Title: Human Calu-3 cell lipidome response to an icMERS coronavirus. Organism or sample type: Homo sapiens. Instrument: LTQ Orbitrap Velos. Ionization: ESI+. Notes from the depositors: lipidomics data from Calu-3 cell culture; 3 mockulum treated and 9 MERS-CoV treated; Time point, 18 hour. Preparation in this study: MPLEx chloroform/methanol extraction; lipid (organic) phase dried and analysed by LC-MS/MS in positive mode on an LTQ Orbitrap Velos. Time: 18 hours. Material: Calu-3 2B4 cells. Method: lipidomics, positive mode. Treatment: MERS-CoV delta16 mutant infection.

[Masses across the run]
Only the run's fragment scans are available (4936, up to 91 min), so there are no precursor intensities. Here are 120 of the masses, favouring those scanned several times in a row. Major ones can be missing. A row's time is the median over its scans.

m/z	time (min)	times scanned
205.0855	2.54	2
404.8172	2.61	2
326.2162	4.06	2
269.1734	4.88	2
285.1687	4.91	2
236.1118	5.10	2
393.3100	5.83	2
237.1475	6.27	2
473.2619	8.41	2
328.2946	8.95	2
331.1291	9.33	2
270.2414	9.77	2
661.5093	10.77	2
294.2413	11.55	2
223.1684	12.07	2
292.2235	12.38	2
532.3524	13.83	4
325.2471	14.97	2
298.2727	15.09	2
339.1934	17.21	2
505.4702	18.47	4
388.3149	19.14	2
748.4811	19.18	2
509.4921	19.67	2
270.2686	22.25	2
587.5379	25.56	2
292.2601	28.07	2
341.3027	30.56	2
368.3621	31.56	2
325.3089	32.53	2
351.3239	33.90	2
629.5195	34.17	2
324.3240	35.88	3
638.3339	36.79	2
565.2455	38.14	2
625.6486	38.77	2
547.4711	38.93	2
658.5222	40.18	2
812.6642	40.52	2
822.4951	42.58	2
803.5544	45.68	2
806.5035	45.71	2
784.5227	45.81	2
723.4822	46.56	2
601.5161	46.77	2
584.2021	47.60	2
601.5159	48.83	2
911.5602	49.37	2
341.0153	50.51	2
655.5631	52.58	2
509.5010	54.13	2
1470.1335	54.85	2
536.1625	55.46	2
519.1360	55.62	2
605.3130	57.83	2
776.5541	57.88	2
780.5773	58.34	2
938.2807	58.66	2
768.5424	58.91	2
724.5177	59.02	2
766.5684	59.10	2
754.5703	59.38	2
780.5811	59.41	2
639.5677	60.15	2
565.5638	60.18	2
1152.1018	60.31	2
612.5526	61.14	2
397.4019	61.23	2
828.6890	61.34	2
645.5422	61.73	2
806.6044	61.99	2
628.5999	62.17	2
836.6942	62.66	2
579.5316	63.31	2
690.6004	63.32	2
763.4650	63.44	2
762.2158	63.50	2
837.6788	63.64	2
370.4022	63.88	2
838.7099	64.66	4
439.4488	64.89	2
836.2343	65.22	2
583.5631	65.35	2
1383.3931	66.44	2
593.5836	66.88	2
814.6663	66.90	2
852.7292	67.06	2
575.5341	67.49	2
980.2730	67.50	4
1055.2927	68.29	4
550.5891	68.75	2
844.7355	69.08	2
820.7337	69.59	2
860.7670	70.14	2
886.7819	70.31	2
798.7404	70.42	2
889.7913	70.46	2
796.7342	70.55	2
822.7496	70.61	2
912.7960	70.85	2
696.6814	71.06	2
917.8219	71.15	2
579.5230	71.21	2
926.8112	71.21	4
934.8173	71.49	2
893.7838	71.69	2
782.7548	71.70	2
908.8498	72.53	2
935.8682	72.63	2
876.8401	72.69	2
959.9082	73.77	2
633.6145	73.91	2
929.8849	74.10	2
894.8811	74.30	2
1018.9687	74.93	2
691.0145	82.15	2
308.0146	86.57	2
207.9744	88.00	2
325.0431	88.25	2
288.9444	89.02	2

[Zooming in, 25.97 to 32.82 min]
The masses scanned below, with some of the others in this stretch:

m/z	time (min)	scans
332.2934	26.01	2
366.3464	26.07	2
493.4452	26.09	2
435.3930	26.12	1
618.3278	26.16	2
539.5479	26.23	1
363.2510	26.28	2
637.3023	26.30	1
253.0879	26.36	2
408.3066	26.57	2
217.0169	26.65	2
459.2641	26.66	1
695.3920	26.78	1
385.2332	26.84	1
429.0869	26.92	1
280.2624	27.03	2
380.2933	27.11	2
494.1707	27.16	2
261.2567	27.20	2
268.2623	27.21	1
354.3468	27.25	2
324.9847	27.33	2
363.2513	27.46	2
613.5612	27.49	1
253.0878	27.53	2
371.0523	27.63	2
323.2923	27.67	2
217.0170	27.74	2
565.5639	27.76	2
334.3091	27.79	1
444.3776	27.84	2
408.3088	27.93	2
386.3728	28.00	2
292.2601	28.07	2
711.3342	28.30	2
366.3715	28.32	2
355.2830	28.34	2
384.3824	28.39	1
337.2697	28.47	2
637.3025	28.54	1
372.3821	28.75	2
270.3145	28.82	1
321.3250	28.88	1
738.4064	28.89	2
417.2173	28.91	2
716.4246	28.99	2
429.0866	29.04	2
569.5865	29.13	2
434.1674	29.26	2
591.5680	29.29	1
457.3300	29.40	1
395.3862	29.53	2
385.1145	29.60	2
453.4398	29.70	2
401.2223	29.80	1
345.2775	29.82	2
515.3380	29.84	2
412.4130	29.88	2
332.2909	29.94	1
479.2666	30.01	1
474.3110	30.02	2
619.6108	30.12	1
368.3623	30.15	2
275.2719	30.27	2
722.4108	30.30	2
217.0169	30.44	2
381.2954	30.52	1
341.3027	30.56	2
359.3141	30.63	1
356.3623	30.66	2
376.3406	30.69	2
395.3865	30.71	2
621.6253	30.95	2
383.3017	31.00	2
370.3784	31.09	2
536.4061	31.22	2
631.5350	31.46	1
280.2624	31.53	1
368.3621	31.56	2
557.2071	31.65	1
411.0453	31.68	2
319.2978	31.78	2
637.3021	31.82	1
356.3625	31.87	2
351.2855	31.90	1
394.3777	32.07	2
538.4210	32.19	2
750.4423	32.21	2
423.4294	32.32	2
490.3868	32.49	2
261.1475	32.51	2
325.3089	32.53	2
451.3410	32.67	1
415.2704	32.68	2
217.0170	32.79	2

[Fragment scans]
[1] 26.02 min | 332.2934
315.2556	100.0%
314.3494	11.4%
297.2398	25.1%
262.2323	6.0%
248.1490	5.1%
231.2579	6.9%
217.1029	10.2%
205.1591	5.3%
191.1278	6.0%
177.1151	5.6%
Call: Best ion formula, uncertain: C22H38NO+.

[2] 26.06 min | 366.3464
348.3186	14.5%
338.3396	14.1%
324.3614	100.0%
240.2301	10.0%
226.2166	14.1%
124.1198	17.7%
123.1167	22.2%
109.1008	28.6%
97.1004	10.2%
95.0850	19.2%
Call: Fragments with one fitting formula: 123.1167 C9H15+, 109.1008 C8H13+, 97.1004 C7H13+, 95.0850 C7H11+.

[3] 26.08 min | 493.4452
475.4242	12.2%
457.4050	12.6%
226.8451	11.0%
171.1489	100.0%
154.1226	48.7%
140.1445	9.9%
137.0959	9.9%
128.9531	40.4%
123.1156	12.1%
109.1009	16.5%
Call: Fragments with one fitting formula: 171.1489 C9H19N2O+, 154.1226 C9H16NO+, 137.0959 C9H13O+, 109.1009 C8H13+.

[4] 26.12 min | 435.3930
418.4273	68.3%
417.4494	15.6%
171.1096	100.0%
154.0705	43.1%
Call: Best ion formula, uncertain: C27H51N2O2+. A better scan would help confirm this. Some main peaks are unassigned, so the spectrum may be mixed.

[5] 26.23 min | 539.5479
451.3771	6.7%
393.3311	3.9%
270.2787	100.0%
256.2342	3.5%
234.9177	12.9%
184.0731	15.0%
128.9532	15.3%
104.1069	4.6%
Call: Best ion formula, uncertain: C34H71N2O2+. Confidence 0.73.
Assigned peaks: 270.2787 = C17H36NO+; 104.1069 = C5H14NO+

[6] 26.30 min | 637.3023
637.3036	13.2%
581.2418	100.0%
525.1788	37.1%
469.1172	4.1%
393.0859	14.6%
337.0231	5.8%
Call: Neutral losses: C4H8 to 581.2418. Tentative formulas, best first: C29H49O15+, score 0.69. Top candidate: [M+H]+ of C29H48O15. Assuming C29H49O15+: fragments: 581.2418 C25H41O15+, 525.1788 C21H33O15+, 469.1172 C17H25O15+, 393.0859 C11H21O15+.

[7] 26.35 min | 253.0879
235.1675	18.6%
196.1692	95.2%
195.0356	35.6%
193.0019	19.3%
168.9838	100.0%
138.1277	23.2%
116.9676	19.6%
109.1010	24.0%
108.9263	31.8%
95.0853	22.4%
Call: Fragments with one fitting formula: 109.1010 C8H13+, 95.0853 C7H11+.

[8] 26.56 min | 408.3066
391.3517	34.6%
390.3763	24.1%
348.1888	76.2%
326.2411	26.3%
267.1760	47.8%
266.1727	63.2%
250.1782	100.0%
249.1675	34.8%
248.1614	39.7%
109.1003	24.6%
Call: Fragments with one fitting formula: 109.1003 C8H13+.

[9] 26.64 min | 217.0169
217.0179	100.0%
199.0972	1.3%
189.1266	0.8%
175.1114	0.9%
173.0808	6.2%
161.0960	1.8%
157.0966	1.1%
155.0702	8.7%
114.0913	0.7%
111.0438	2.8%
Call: Fragments with one fitting formula: 111.0438 C6H7O2+.

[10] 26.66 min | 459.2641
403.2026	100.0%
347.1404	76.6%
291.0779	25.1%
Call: Best ion formula, uncertain: C27H40O4P+. Confidence 0.54.
Assigned peaks: 403.2026 = C23H32O4P+ (loss of C4H8); 347.1404 = C19H24O4P+ (loss of C8H16); 291.0779 = C15H16O4P+ (loss of C12H24)

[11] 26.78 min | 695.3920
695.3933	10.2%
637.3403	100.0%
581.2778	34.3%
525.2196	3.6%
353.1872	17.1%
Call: Tentative formulas, best first: C32H59N2O14+, score 0.21.

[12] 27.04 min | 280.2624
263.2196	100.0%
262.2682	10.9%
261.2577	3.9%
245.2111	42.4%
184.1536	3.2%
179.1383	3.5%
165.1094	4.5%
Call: Composition C18H34NO+; not identified further. A better scan would help confirm this. Some main peaks are unassigned, so the spectrum may be mixed.

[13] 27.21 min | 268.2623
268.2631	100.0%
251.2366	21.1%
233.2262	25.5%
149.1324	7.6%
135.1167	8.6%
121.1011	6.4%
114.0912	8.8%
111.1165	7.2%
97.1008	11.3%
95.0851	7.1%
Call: A weak lead: FA 17:1 amide, C17H33NO, [M+H]+. Confidence 0.63.
Assigned peaks: 268.2631 = C17H34NO+ (precursor); 251.2366 = C17H31O+ (loss of NH3); 233.2262 = C17H29+ (loss of H2O + NH3); 135.1167 = C10H15+; 121.1011 = C9H13+; 114.0912 = C6H12NO+ (loss of C11H22); 111.1165 = C8H15+ (loss of C9H19NO); 97.1008 = C7H13+ (loss of C10H21NO); 95.0851 = C7H11+ (loss of C10H23NO)

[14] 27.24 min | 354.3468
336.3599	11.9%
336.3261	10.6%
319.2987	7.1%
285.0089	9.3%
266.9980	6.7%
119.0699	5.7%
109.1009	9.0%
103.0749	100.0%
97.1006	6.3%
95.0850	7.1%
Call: Fragments with one fitting formula: 119.0699 C5H11O3+, 109.1009 C8H13+, 97.1006 C7H13+, 95.0850 C7H11+.

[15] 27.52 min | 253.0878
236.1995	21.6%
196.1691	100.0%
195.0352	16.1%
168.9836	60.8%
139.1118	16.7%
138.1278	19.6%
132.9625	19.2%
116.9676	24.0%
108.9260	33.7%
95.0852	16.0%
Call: Fragments with one fitting formula: 139.1118 C9H15O+, 95.0852 C7H11+.

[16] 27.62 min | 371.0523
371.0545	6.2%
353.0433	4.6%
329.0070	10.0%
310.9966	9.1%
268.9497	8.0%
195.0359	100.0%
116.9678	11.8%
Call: Reads as metal adduct ion. Confidence 0.78.

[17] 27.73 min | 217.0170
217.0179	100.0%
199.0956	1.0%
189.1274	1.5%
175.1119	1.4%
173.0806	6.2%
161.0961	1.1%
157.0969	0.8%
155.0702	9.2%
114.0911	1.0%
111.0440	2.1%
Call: Fragments with one fitting formula: 111.0440 C6H7O2+.

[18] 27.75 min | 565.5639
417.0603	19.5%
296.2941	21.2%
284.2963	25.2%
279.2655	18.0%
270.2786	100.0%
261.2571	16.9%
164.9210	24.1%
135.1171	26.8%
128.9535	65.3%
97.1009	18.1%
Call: Best ion formula, uncertain: C36H73N2O2+.

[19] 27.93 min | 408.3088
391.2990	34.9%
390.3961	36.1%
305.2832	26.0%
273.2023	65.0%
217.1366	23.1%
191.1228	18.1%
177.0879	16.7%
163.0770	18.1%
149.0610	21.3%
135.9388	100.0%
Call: Best ion formula, uncertain: C24H42NO4+. Some main peaks are unassigned, so the spectrum may be mixed.

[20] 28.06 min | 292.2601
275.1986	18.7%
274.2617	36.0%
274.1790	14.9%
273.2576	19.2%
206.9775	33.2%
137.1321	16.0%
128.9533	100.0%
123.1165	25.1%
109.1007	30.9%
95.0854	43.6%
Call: Unassigned.

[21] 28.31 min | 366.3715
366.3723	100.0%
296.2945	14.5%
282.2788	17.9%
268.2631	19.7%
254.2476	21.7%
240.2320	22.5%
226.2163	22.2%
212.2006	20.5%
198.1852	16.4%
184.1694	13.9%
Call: Ion C24H48NO+, likely [M+H]+ of C24H47NO; structure open. Confidence 0.98.
Assigned peaks: 366.3723 = C24H48NO+ (precursor); 296.2945 = C19H38NO+ (loss of C5H10); 282.2788 = C18H36NO+ (loss of C6H12); 268.2631 = C17H34NO+ (loss of C7H14); 254.2476 = C16H32NO+ (loss of C8H16); 240.2320 = C15H30NO+ (loss of C9H18); 226.2163 = C14H28NO+ (loss of C10H20); 212.2006 = C13H26NO+ (loss of C11H22); 198.1852 = C12H24NO+ (loss of C12H24); 184.1694 = C11H22NO+ (loss of C13H26)

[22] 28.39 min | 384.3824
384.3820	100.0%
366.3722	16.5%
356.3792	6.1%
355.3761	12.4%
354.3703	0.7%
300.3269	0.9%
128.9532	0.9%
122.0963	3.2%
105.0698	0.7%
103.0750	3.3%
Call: Best ion formula, uncertain: C24H50NO2+. Confidence 0.80.
Possible structures for C24H49NO2 [M+H]+ (probability): 0.36 CCCCCCCCCCCCCCCCCCNCCCCCC(=O)O; 0.10 8-(hexadecylamino)octanoic acid, CCCCCCCCCCCCCCCCNCCCCCCCC(=O)O; 0.07 NAE 22:0, CCCCCCCCCCCCCCCCCCCCCC(=O)NCCO; 0.47 other
Assigned peaks: 384.3820 = C24H50NO2+ (precursor); 366.3722 = C24H48NO+ (loss of H2O); 300.3269 = C19H42NO+ (loss of C5H8O); 122.0963 = C8H12N+; 103.0750 = C5H11O2+

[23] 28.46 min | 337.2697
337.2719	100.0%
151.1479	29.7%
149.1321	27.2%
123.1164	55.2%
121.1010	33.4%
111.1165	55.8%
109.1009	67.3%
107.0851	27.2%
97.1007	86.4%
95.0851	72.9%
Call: Fragments with one fitting formula: 123.1164 C9H15+, 121.1010 C9H13+, 111.1165 C8H15+, 109.1009 C8H13+, 107.0851 C8H11+, 97.1007 C7H13+, 95.0851 C7H11+.

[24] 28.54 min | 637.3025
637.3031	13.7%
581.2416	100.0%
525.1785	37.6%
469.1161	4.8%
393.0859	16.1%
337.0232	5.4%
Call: Neutral losses: C4H8 to 581.2416. Tentative formulas, best first: C27H50NaO15+, score 0.33.

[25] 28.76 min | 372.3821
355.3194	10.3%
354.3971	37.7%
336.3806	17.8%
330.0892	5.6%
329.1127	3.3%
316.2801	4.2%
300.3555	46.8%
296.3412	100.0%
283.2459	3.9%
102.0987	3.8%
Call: Composition C23H50NO2+; not identified further. A better scan would help confirm this.

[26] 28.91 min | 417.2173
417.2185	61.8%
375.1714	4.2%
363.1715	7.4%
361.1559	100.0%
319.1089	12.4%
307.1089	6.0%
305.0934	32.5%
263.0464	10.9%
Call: Neutral losses: C4H8 to 361.1559. Tentative formulas, best first: C24H34O4P+, score 0.29.

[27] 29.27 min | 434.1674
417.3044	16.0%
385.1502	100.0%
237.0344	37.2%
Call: Best ion formula, uncertain: C22H25N3NaO5+.

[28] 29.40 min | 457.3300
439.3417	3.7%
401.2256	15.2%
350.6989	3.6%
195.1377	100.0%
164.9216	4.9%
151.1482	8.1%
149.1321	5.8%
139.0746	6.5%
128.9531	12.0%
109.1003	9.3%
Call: Best ion formula, uncertain: C29H45O4+. A better scan would help confirm this. Confidence 0.78.
Possible structures for C29H44O4 [M+H]+ (probability): 0.11 Callystatin A, CCC(C=CC1CC=CC(=O)O1)=CC(C)CC=CC(C)=CC(C)C(=O)C(C)C(O)C(C)CC; 0.89 other
Assigned peaks: 195.1377 = C12H19O2+; 151.1482 = C11H19+; 149.1321 = C11H17+; 139.0746 = C8H11O2+; 109.1003 = C8H13+

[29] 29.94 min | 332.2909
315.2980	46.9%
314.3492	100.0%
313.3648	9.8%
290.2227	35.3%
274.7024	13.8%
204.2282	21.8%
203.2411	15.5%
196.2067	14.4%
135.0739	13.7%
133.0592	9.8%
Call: Best ion formula, uncertain: C20H39NNaO+. This ion alone may not settle the call.

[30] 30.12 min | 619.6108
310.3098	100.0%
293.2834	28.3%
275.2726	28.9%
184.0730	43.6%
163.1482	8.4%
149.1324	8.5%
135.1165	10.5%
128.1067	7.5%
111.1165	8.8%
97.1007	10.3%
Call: The ion at 310.3098 would be the monomer if this is a proton-bound dimer. Fragments with one fitting formula: 163.1482 C12H19+, 149.1324 C11H17+, 135.1165 C10H15+, 128.1067 C7H14NO+, 111.1165 C8H15+, 97.1007 C7H13+.

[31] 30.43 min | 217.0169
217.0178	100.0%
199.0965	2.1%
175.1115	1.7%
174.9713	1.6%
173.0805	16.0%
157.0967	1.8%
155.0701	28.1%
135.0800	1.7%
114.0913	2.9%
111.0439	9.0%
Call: Fragments with one fitting formula: 111.0439 C6H7O2+.

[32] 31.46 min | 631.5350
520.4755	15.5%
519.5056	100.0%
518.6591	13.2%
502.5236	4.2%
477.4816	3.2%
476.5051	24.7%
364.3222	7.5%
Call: Reads as inorganic or metal-containing ion. A better scan would help confirm this. Confidence 0.78.

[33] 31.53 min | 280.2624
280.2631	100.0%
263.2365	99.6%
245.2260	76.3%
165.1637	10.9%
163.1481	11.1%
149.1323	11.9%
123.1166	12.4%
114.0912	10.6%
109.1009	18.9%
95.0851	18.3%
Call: Probably FA 18:2 amide, C18H33NO, as [M+H]+. Confidence 0.77.
Assigned peaks: 280.2631 = C18H34NO+ (precursor); 263.2365 = C18H31O+ (loss of NH3); 245.2260 = C18H29+ (loss of H2O + NH3); 165.1637 = C12H21+ (loss of C6H13NO); 163.1481 = C12H19+ (loss of C6H15NO); 149.1323 = C11H17+ (loss of C7H17NO); 123.1166 = C9H15+ (loss of C9H19NO); 114.0912 = C6H12NO+ (loss of C12H22); 109.1009 = C8H13+ (loss of C10H21NO); 95.0851 = C7H11+ (loss of C11H23NO)

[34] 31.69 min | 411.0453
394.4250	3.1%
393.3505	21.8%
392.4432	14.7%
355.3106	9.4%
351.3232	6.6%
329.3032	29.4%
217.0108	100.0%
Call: Tentative formulas, best first: C18H16ClO9+, score 0.09.

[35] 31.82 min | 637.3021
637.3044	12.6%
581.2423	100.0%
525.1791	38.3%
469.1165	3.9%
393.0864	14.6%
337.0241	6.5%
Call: Neutral losses: C4H8 to 581.2423. Tentative formulas, best first: C27H50NaO15+, score 0.44.

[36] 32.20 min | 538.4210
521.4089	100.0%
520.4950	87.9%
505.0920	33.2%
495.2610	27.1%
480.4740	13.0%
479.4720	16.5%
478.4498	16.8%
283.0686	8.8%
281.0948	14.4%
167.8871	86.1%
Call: Composition C28H61NO6P+; not identified further. A better scan would help confirm this.

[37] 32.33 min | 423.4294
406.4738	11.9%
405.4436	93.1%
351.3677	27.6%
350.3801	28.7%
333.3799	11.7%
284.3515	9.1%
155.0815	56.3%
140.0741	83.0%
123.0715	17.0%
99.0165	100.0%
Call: Best ion formula, uncertain: C27H55N2O+. A better scan would help confirm this. Some main peaks are unassigned, so the spectrum may be mixed.

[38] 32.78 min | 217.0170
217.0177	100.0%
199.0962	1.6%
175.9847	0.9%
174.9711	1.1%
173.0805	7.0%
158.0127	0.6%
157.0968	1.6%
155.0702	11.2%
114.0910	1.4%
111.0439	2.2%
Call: Fragments with one fitting formula: 111.0439 C6H7O2+.

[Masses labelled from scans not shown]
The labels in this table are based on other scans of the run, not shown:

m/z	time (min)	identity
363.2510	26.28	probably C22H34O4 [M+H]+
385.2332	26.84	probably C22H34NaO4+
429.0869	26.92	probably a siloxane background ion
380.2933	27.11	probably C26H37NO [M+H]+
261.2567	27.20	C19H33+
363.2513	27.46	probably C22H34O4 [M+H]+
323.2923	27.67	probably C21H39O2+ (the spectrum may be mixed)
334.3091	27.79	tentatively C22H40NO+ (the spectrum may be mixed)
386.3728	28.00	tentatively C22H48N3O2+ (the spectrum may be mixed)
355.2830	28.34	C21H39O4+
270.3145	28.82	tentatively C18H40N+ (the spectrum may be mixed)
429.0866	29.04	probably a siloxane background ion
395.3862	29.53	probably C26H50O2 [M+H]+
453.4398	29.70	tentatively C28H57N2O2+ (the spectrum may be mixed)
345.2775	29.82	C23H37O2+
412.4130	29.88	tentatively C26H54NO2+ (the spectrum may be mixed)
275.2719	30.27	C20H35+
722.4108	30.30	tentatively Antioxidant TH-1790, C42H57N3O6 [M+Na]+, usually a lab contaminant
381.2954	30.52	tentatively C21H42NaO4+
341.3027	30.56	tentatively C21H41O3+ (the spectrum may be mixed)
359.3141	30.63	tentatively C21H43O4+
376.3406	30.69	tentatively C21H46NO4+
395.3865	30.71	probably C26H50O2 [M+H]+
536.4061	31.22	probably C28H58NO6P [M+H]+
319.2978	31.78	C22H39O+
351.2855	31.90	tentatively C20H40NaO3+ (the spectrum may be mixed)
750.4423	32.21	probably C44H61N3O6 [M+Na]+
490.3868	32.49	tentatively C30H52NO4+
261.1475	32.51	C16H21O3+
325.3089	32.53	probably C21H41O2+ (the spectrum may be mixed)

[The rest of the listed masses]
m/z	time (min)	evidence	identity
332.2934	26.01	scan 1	tentatively C22H38NO+
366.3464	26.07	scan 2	unknown
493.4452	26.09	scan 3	unknown
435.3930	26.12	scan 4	tentatively C27H51N2O2+ (the spectrum may be mixed)
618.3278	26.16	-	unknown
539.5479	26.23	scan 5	tentatively C34H71N2O2+
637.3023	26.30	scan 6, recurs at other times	unknown (perhaps background, or a peak's tail)
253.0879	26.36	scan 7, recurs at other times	unknown (perhaps background, or a peak's tail)
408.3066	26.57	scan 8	unknown
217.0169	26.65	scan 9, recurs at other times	unknown (perhaps background, or a peak's tail)
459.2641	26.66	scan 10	tentatively C27H40O4P+
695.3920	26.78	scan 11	unknown
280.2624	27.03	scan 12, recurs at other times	probably C18H34NO+ (the spectrum may be mixed) (perhaps background, or a peak's tail)
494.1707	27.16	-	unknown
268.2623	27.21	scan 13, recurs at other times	tentatively FA 17:1 amide, C17H33NO [M+H]+, usually a lab contaminant (perhaps background, or a peak's tail)
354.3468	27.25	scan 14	unknown
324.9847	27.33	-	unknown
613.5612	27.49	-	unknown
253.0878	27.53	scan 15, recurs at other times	unknown (perhaps background, or a peak's tail)
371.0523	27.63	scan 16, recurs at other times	probably a metal adduct ion (perhaps background, or a peak's tail)
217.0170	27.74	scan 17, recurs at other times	unknown (perhaps background, or a peak's tail)
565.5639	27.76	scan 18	tentatively C36H73N2O2+
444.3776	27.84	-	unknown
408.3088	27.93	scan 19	tentatively C24H42NO4+ (the spectrum may be mixed)
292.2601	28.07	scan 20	unknown
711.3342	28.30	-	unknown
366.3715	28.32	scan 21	probably C24H47NO [M+H]+
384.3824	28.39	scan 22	tentatively C24H50NO2+
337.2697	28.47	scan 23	unknown
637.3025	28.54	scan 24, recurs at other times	unknown (perhaps background, or a peak's tail)
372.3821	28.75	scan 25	probably C23H50NO2+
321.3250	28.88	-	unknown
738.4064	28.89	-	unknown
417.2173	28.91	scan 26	unknown
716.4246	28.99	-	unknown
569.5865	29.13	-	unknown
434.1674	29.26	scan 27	tentatively C22H25N3NaO5+
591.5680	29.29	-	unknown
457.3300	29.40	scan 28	tentatively C29H45O4+
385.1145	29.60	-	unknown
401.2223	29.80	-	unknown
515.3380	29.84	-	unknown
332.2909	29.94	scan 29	tentatively C20H39NNaO+
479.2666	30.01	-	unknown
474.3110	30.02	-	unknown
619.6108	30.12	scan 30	unknown
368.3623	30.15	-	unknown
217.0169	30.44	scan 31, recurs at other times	unknown (perhaps background, or a peak's tail)
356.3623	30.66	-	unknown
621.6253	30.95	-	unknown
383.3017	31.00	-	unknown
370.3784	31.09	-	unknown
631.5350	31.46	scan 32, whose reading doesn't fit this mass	unknown
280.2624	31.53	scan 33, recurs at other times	likely FA 18:2 amide, C18H33NO [M+H]+ (perhaps background, or a peak's tail)
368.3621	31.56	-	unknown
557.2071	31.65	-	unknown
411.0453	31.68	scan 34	unknown
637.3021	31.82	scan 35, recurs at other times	unknown (perhaps background, or a peak's tail)
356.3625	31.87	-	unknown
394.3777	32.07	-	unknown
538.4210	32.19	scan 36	probably C28H61NO6P+
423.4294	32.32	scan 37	tentatively C27H55N2O+ (the spectrum may be mixed)
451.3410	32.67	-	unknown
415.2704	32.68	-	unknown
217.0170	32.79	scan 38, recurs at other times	unknown (perhaps background, or a peak's tail)